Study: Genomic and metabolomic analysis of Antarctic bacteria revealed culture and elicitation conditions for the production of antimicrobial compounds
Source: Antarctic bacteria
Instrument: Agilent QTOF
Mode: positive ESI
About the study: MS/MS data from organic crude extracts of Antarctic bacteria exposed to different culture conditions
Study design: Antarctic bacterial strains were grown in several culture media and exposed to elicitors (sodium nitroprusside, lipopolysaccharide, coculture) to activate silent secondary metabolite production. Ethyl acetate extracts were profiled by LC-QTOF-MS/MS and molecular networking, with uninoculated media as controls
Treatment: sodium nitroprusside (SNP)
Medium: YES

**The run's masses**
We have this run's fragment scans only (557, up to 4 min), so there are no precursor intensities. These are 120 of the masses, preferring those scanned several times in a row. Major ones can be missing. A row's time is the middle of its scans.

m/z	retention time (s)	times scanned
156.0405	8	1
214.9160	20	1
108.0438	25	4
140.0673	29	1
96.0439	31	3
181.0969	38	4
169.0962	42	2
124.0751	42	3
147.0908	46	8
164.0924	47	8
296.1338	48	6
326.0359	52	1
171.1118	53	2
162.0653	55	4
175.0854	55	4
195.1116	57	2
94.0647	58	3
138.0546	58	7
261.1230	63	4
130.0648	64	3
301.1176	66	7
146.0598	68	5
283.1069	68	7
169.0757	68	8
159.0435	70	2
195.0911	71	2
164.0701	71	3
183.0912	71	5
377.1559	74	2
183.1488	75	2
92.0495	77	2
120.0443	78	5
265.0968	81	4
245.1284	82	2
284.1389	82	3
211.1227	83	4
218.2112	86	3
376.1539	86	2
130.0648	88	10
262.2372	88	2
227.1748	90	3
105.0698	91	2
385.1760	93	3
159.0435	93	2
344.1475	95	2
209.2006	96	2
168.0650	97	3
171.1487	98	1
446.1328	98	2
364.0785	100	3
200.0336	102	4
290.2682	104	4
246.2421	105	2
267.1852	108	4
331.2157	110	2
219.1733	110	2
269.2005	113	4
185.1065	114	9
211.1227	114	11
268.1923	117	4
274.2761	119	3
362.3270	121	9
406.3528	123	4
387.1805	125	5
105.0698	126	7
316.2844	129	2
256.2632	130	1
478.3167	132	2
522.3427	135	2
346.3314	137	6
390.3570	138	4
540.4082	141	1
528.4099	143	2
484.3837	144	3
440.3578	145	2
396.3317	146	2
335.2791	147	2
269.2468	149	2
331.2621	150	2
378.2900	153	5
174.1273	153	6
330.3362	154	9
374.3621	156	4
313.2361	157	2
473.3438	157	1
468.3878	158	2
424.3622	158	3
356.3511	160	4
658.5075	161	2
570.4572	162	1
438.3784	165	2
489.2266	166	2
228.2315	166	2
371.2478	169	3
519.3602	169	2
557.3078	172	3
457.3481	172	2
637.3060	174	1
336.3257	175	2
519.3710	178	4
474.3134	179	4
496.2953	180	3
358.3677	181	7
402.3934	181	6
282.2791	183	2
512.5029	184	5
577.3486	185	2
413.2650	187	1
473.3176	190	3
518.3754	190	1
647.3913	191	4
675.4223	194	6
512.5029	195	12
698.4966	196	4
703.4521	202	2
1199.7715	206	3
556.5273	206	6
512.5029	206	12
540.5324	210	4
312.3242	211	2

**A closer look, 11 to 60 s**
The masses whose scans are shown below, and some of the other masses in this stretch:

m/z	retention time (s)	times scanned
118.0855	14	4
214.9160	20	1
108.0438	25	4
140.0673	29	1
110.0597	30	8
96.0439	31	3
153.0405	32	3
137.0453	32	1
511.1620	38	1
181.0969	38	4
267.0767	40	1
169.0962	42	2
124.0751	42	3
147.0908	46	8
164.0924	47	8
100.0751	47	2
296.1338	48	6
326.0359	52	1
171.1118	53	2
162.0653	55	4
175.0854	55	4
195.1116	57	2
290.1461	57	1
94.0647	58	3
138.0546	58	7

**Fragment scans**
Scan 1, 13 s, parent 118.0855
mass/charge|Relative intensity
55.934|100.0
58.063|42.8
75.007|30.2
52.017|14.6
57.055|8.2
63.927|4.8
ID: Tentative composition C5H12NO2+. Much of the strong signal is not assigned to this ion.

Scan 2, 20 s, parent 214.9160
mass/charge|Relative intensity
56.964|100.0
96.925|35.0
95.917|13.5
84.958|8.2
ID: Likely inorganic or metal-containing ion.

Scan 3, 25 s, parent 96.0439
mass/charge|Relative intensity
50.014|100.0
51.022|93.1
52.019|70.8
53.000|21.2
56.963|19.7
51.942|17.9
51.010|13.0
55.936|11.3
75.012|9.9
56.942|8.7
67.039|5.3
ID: Ion C5H6NO+, likely [M+H]+ of C5H5NO; structure open.
Candidates for C5H5NO [M+H]+, with the chance of each: 2-Pyridone, O=c1cccc[nH]1: 34% | pyran-4-imine, N=c1ccocc1: 6% | 4-Pyridinol, O=c1cc[nH]cc1: 5% | 3-hydroxypyridine, Oc1cccnc1: 3% | none of these: 52%
Peak formulas, by exact mass: 51.022: C4H3+ (CH3NO lost) | 52.019: C3H2N+ (C2H4O lost)

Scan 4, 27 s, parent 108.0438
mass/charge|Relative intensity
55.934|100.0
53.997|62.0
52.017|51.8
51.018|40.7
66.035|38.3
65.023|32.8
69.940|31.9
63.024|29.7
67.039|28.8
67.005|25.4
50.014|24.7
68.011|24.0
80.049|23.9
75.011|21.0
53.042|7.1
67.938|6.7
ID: Ion C6H6NO+, likely [M+H]+ of C6H5NO; structure open.
Peak formulas, by exact mass: 52.017: C3H2N+ (C3H4O lost) | 53.997: C2NO+ (C4H6 lost) | 63.024: C5H3+ (CH3NO lost) | 66.035: C4H4N+ (C2H2O lost) | 80.049: C5H6N+ (CO lost)

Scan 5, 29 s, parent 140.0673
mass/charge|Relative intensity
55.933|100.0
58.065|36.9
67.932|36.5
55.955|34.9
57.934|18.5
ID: Likely inorganic or metal-containing ion.

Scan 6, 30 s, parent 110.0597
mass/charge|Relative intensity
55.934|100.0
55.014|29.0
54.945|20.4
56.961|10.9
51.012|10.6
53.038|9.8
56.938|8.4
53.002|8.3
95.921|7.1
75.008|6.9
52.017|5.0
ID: Composition C6H8NO+; not identified further. A better scan would help confirm this. Much of the strong signal is not assigned to this ion.

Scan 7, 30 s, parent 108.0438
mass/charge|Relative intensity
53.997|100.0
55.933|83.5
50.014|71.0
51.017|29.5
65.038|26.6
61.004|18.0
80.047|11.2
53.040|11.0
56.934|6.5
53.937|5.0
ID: Ion C6H6NO+, likely [M+H]+ of C6H5NO; structure open.
Candidates for C6H5NO [M+H]+, with the chance of each: Pyridine-3-carbaldehyde, O=Cc1cccnc1: 17% | none of these: 83%
Peak formulas, by exact mass: 53.040: C4H5+ (C2HNO lost) | 53.997: C2NO+ (C4H6 lost) | 65.038: C5H5+ (HNCO lost)

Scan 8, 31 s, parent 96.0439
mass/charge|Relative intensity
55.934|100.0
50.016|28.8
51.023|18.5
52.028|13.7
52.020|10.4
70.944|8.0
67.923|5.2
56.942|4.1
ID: Tentative composition C5H6NO+. Much of the strong signal is not assigned to this ion.

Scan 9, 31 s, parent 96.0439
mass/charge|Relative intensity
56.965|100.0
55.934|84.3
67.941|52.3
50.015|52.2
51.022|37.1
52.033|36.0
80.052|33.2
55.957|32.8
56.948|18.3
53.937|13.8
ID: Tentative composition C5H6NO+. Much of the strong signal is not assigned to this ion.

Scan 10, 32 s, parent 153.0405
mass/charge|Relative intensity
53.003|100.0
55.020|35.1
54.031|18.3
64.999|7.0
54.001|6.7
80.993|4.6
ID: Tentative composition C5H5N4O2+.
Candidates for C5H4N4O2 [M+H]+, with the chance of each: Oxypurinol, O=c1nc2[nH][nH]cc-2c(=O)[nH]1: 21% | methyl 3-diazopyrazole-4-carboxylate, COC(=O)C1=CN=NC1=[N+]=[N-]: 3% | none of these: 76%
Peak formulas, by exact mass: 53.003: C3HO+

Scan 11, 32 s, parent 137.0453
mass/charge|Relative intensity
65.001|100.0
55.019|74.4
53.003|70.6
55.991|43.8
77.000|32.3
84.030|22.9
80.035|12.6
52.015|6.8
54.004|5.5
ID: Ion C5H5N4O+, likely [M+H]+ of C5H4N4O; structure open. A better scan would help confirm this.
Candidates for C5H4N4O [M+H]+, with the chance of each: Allopurinol, Oc1ncnc2n[nH]cc12: 43% | 8H-purin-2-ol, Oc1ncc2c(n1)=NCN=2: 8% | 3H-pyrazolo[4,3-d]pyrimidin-7-ol, Oc1ncnc2c1N=NC2: 5% | 2-Hydroxypurine, O=c1ncc2[nH]cnc2[nH]1: 4% | none of these: 40%
Peak formulas, by exact mass: 53.003: C3HO+ (C2H4N4 lost) | 55.019: C3H3O+ (C2H2N4 lost)

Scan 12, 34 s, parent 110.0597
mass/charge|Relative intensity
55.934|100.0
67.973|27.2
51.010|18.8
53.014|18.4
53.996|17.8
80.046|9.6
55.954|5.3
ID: Tentative composition C6H8NO+. Much of the strong signal is not assigned to this ion.

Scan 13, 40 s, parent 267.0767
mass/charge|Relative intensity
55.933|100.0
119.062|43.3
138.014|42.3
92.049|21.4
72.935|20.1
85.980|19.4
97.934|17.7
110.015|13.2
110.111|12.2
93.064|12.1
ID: Tentative composition C15H11N2O3+. A better scan would help confirm this. Much of the strong signal is not assigned to this ion.

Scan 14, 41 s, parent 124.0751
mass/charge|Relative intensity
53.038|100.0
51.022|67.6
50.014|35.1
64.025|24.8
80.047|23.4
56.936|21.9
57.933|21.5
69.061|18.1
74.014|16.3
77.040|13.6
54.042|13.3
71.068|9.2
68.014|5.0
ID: Composition C7H10NO+; not identified further. A better scan would help confirm this.
Peak formulas, by exact mass: 51.022: C4H3+ (C3H7NO lost) | 53.038: C4H5+ (C3H5NO lost) | 68.014: C3H2NO+ (C4H8 lost)

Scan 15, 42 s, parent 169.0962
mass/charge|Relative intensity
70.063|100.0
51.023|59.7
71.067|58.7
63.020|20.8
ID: Tentative composition C8H13N2O2+. Much of the strong signal is not assigned to this ion.

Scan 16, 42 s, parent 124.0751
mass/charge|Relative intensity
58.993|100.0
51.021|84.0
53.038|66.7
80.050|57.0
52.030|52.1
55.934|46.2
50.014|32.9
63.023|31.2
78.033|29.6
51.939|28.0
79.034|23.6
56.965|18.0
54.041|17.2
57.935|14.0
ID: Ion C7H10NO+, likely [M+H]+ of C7H9NO; structure open.
Peak formulas, by exact mass: 51.021: C4H3+ (C3H7NO lost) | 53.038: C4H5+ (C3H5NO lost) | 63.023: C5H3+ (C2H7NO lost) | 78.033: C5H4N+ (C2H6O lost) | 80.050: C5H6N+ (C2H4O lost)

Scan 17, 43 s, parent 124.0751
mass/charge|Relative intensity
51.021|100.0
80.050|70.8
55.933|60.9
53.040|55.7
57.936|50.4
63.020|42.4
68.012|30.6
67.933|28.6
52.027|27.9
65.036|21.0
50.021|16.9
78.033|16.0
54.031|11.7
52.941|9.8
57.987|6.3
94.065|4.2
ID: Composition C7H10NO+; not identified further. A better scan would help confirm this. Much of the strong signal is not assigned to this ion.

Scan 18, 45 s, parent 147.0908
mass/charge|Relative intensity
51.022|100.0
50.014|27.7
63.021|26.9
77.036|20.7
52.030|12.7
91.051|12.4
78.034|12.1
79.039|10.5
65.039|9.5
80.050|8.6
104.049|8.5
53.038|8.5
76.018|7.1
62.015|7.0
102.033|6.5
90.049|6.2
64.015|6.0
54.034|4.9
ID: [M+H]+ of C9H10N2; best candidate, uncertain: Dimethylbenzimidazole, Cc1cc2nc[nH]c2cc1C.
Candidates for C9H10N2 [M+H]+, with the chance of each: Dimethylbenzimidazole, Cc1cc2nc[nH]c2cc1C: 51% | 1,3-Dimethylpyrrolo[1,2-a]pyrazine, Cc1cn2cccc2c(C)n1: 6% | 3,4-Dimethylpyrrolo[1,2-a]pyrazine, Cc1ncc2cccn2c1C: 5% | none of these: 38%
Peak formulas, by exact mass: 51.022: C4H3+ (C5H8N2 lost) | 53.038: C4H5+ (C5H6N2 lost) | 54.034: C3H4N+ (C6H7N lost) | 63.021: C5H3+ (C4H8N2 lost) | 65.039: C5H5+ (C4H6N2 lost) | 78.034: C5H4N+ (C4H7N lost) | 80.050: C5H6N+ (C4H5N lost) | 102.033: C7H4N+ (C2H7N lost) | 104.049: C7H6N+ (C2H5N lost)

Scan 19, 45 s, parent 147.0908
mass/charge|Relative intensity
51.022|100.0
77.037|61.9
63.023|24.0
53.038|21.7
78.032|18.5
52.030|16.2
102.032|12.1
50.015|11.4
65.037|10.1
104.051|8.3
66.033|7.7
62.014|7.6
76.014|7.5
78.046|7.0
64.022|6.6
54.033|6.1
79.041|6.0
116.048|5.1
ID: [M+H]+ of C9H10N2; best candidate, uncertain: Dimethylbenzimidazole, Cc1cc2nc[nH]c2cc1C.
Candidates for C9H10N2 [M+H]+, with the chance of each: Dimethylbenzimidazole, Cc1cc2nc[nH]c2cc1C: 52% | 1,3-Dimethylpyrrolo[1,2-a]pyrazine, Cc1cn2cccc2c(C)n1: 6% | 3,4-Dimethylpyrrolo[1,2-a]pyrazine, Cc1ncc2cccn2c1C: 5% | none of these: 37%
Peak formulas, by exact mass: 51.022: C4H3+ (C5H8N2 lost) | 53.038: C4H5+ (C5H6N2 lost) | 54.033: C3H4N+ (C6H7N lost) | 63.023: C5H3+ (C4H8N2 lost) | 65.037: C5H5+ (C4H6N2 lost) | 66.033: C4H4N+ (C5H7N lost) | 77.037: C6H5+ (C3H6N2 lost) | 78.032: C5H4N+ (C4H7N lost) | 102.032: C7H4N+ (C2H7N lost) | 116.048: C8H6N+ (CH5N lost)

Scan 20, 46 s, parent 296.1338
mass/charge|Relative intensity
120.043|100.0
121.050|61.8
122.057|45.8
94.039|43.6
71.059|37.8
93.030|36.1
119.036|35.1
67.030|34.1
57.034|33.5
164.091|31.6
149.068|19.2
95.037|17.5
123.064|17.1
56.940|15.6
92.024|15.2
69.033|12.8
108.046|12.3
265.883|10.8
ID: [M+H]+ of C12H17N5O4, probably N6,N6-Dimethyladenosine, CN(C)c1ncnc2c1ncn2C1OC(CO)C(O)C1O.
Candidates for C12H17N5O4 [M+H]+, with the chance of each: N6,N6-Dimethyladenosine, CN(C)c1ncnc2c1ncn2C1OC(CO)C(O)C1O: 75% | none of these: 25%
Peak formulas, by exact mass: 57.034: C3H5O+ | 67.030: C3H3N2+ | 69.033: C4H5O+ | 71.059: C3H7N2+ | 92.024: C4H2N3+ | 94.039: C4H4N3+ | 120.043: C7H6NO+ | 123.064: C4H11O4+

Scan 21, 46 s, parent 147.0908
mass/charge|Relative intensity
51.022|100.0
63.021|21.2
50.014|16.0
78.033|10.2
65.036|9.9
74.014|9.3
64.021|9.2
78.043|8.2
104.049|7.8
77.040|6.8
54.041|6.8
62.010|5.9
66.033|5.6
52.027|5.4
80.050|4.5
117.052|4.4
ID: Ion C9H11N2+, likely [M+H]+ of C9H10N2; structure open.
Candidates for C9H10N2 [M+H]+, with the chance of each: Dimethylbenzimidazole, Cc1cc2nc[nH]c2cc1C: 50% | 1,3-Dimethylpyrrolo[1,2-a]pyrazine, Cc1cn2cccc2c(C)n1: 6% | 3,4-Dimethylpyrrolo[1,2-a]pyrazine, Cc1ncc2cccn2c1C: 5% | none of these: 39%
Peak formulas, by exact mass: 51.022: C4H3+ (C5H8N2 lost) | 63.021: C5H3+ (C4H8N2 lost) | 66.033: C4H4N+ (C5H7N lost) | 78.033: C5H4N+ (C4H7N lost) | 80.050: C5H6N+ (C4H5N lost) | 104.049: C7H6N+ (C2H5N lost)

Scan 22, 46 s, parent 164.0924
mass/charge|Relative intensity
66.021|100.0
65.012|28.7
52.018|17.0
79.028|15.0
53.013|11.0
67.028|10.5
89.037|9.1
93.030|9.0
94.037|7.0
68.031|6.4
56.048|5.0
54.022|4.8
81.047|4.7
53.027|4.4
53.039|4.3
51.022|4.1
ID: [M+H]+ of C7H9N5, probably 6-dimethylaminopurine, CN(C)c1ncnc2nc[nH]c12.
Candidates for C7H9N5 [M+H]+, with the chance of each: 6-dimethylaminopurine, CN(C)c1ncnc2nc[nH]c12: 86% | none of these: 14%
Peak formulas, by exact mass: 51.022: C4H3+ | 52.018: C3H2N+ | 53.013: C2HN2+ | 53.039: C4H5+ | 56.048: C3H6N+ | 65.012: C3HN2+ (C4H9N3 lost) | 79.028: C4H3N2+ (C3H7N3 lost)

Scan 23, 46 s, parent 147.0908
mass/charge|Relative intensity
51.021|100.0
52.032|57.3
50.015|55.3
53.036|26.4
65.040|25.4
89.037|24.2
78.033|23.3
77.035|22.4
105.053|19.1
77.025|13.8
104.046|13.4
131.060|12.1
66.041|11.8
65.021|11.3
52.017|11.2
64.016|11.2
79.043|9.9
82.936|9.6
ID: Composition C9H11N2+; not identified further. A better scan would help confirm this. Much of the strong signal is not assigned to this ion.

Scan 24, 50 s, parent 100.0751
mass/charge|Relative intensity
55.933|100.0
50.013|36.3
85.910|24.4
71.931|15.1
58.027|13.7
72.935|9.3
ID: Tentative composition C5H10NO+. Much of the strong signal is not assigned to this ion.

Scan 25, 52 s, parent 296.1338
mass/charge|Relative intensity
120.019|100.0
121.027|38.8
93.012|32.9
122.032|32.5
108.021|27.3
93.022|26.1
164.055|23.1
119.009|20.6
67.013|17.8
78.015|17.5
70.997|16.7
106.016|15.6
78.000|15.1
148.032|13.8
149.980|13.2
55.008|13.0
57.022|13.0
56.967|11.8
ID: [M+H]+ of C12H17N5O4, probably N6,N6-Dimethyladenosine, CN(C)c1ncnc2c1ncn2C1OC(CO)C(O)C1O. A better scan would help confirm this.
Candidates for C12H17N5O4 [M+H]+, with the chance of each: N6,N6-Dimethyladenosine, CN(C)c1ncnc2c1ncn2C1OC(CO)C(O)C1O: 72% | none of these: 28%
Peak formulas, by exact mass: 119.009: C2H3N2O4+ | 164.055: C6H6N5O+

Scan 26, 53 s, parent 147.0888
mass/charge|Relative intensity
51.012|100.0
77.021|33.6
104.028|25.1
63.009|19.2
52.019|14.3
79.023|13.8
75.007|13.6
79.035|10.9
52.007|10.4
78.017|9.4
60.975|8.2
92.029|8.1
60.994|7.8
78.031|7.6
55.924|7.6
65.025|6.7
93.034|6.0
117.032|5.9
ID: Fragments with one fitting formula: 75.007 C2H3O3+, 52.019 C3H2N+. No confident formula. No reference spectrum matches.

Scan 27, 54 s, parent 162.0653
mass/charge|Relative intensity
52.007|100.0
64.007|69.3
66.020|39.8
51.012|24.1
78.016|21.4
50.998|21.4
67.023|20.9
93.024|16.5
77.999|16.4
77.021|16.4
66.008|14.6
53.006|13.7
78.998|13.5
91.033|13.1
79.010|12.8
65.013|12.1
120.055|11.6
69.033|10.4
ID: Composition C8H8N3O+; not identified further. A better scan would help confirm this. Much of the strong signal is not assigned to this ion.

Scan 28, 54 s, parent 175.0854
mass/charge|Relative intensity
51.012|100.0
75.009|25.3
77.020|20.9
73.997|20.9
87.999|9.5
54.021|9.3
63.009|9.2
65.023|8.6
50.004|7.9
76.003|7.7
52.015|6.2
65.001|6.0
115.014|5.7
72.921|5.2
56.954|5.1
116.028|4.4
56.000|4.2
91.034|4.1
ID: Tentative composition C10H11N2O+. A better scan would help confirm this. Much of the strong signal is not assigned to this ion.

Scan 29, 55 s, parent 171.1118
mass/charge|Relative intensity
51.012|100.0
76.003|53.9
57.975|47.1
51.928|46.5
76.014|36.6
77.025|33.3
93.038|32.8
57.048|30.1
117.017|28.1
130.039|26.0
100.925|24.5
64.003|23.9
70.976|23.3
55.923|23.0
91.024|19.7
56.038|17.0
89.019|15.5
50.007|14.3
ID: Tentative composition C8H15N2O2+. A better scan would help confirm this. Much of the strong signal is not assigned to this ion.

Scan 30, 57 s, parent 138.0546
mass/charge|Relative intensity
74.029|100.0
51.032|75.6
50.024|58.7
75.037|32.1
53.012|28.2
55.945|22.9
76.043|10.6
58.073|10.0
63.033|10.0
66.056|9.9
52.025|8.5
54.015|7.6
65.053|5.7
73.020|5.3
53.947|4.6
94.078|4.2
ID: Composition C7H8NO2+; not identified further. Much of the strong signal is not assigned to this ion.

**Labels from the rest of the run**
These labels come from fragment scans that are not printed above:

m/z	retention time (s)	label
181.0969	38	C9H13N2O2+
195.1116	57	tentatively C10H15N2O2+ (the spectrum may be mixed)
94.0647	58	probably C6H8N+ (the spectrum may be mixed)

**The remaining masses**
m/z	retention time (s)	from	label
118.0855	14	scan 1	tentatively C5H12NO2+ (the spectrum may be mixed)
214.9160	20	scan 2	probably an inorganic or metal-containing ion
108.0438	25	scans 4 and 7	probably C6H5NO [M+H]+
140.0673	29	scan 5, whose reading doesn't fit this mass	unknown
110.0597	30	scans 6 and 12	probably C6H8NO+ (the spectrum may be mixed)
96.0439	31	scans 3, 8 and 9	probably C5H5NO [M+H]+
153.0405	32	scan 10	tentatively C5H5N4O2+
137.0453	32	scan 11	probably C5H4N4O [M+H]+
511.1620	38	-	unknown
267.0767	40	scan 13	tentatively C15H11N2O3+ (the spectrum may be mixed)
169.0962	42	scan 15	tentatively C8H13N2O2+ (the spectrum may be mixed)
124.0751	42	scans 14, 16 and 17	probably C7H9NO [M+H]+
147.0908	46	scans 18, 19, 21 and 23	tentatively Dimethylbenzimidazole, C9H10N2 [M+H]+
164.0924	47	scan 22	likely 6-dimethylaminopurine, C7H9N5 [M+H]+
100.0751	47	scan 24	tentatively C5H10NO+ (the spectrum may be mixed)
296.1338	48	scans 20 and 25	likely N6,N6-Dimethyladenosine, C12H17N5O4 [M+H]+
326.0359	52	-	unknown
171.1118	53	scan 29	tentatively C8H15N2O2+ (the spectrum may be mixed)
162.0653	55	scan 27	probably C8H8N3O+ (the spectrum may be mixed)
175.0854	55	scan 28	tentatively C10H11N2O+ (the spectrum may be mixed)
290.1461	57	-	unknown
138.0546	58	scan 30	probably C7H8NO2+ (the spectrum may be mixed)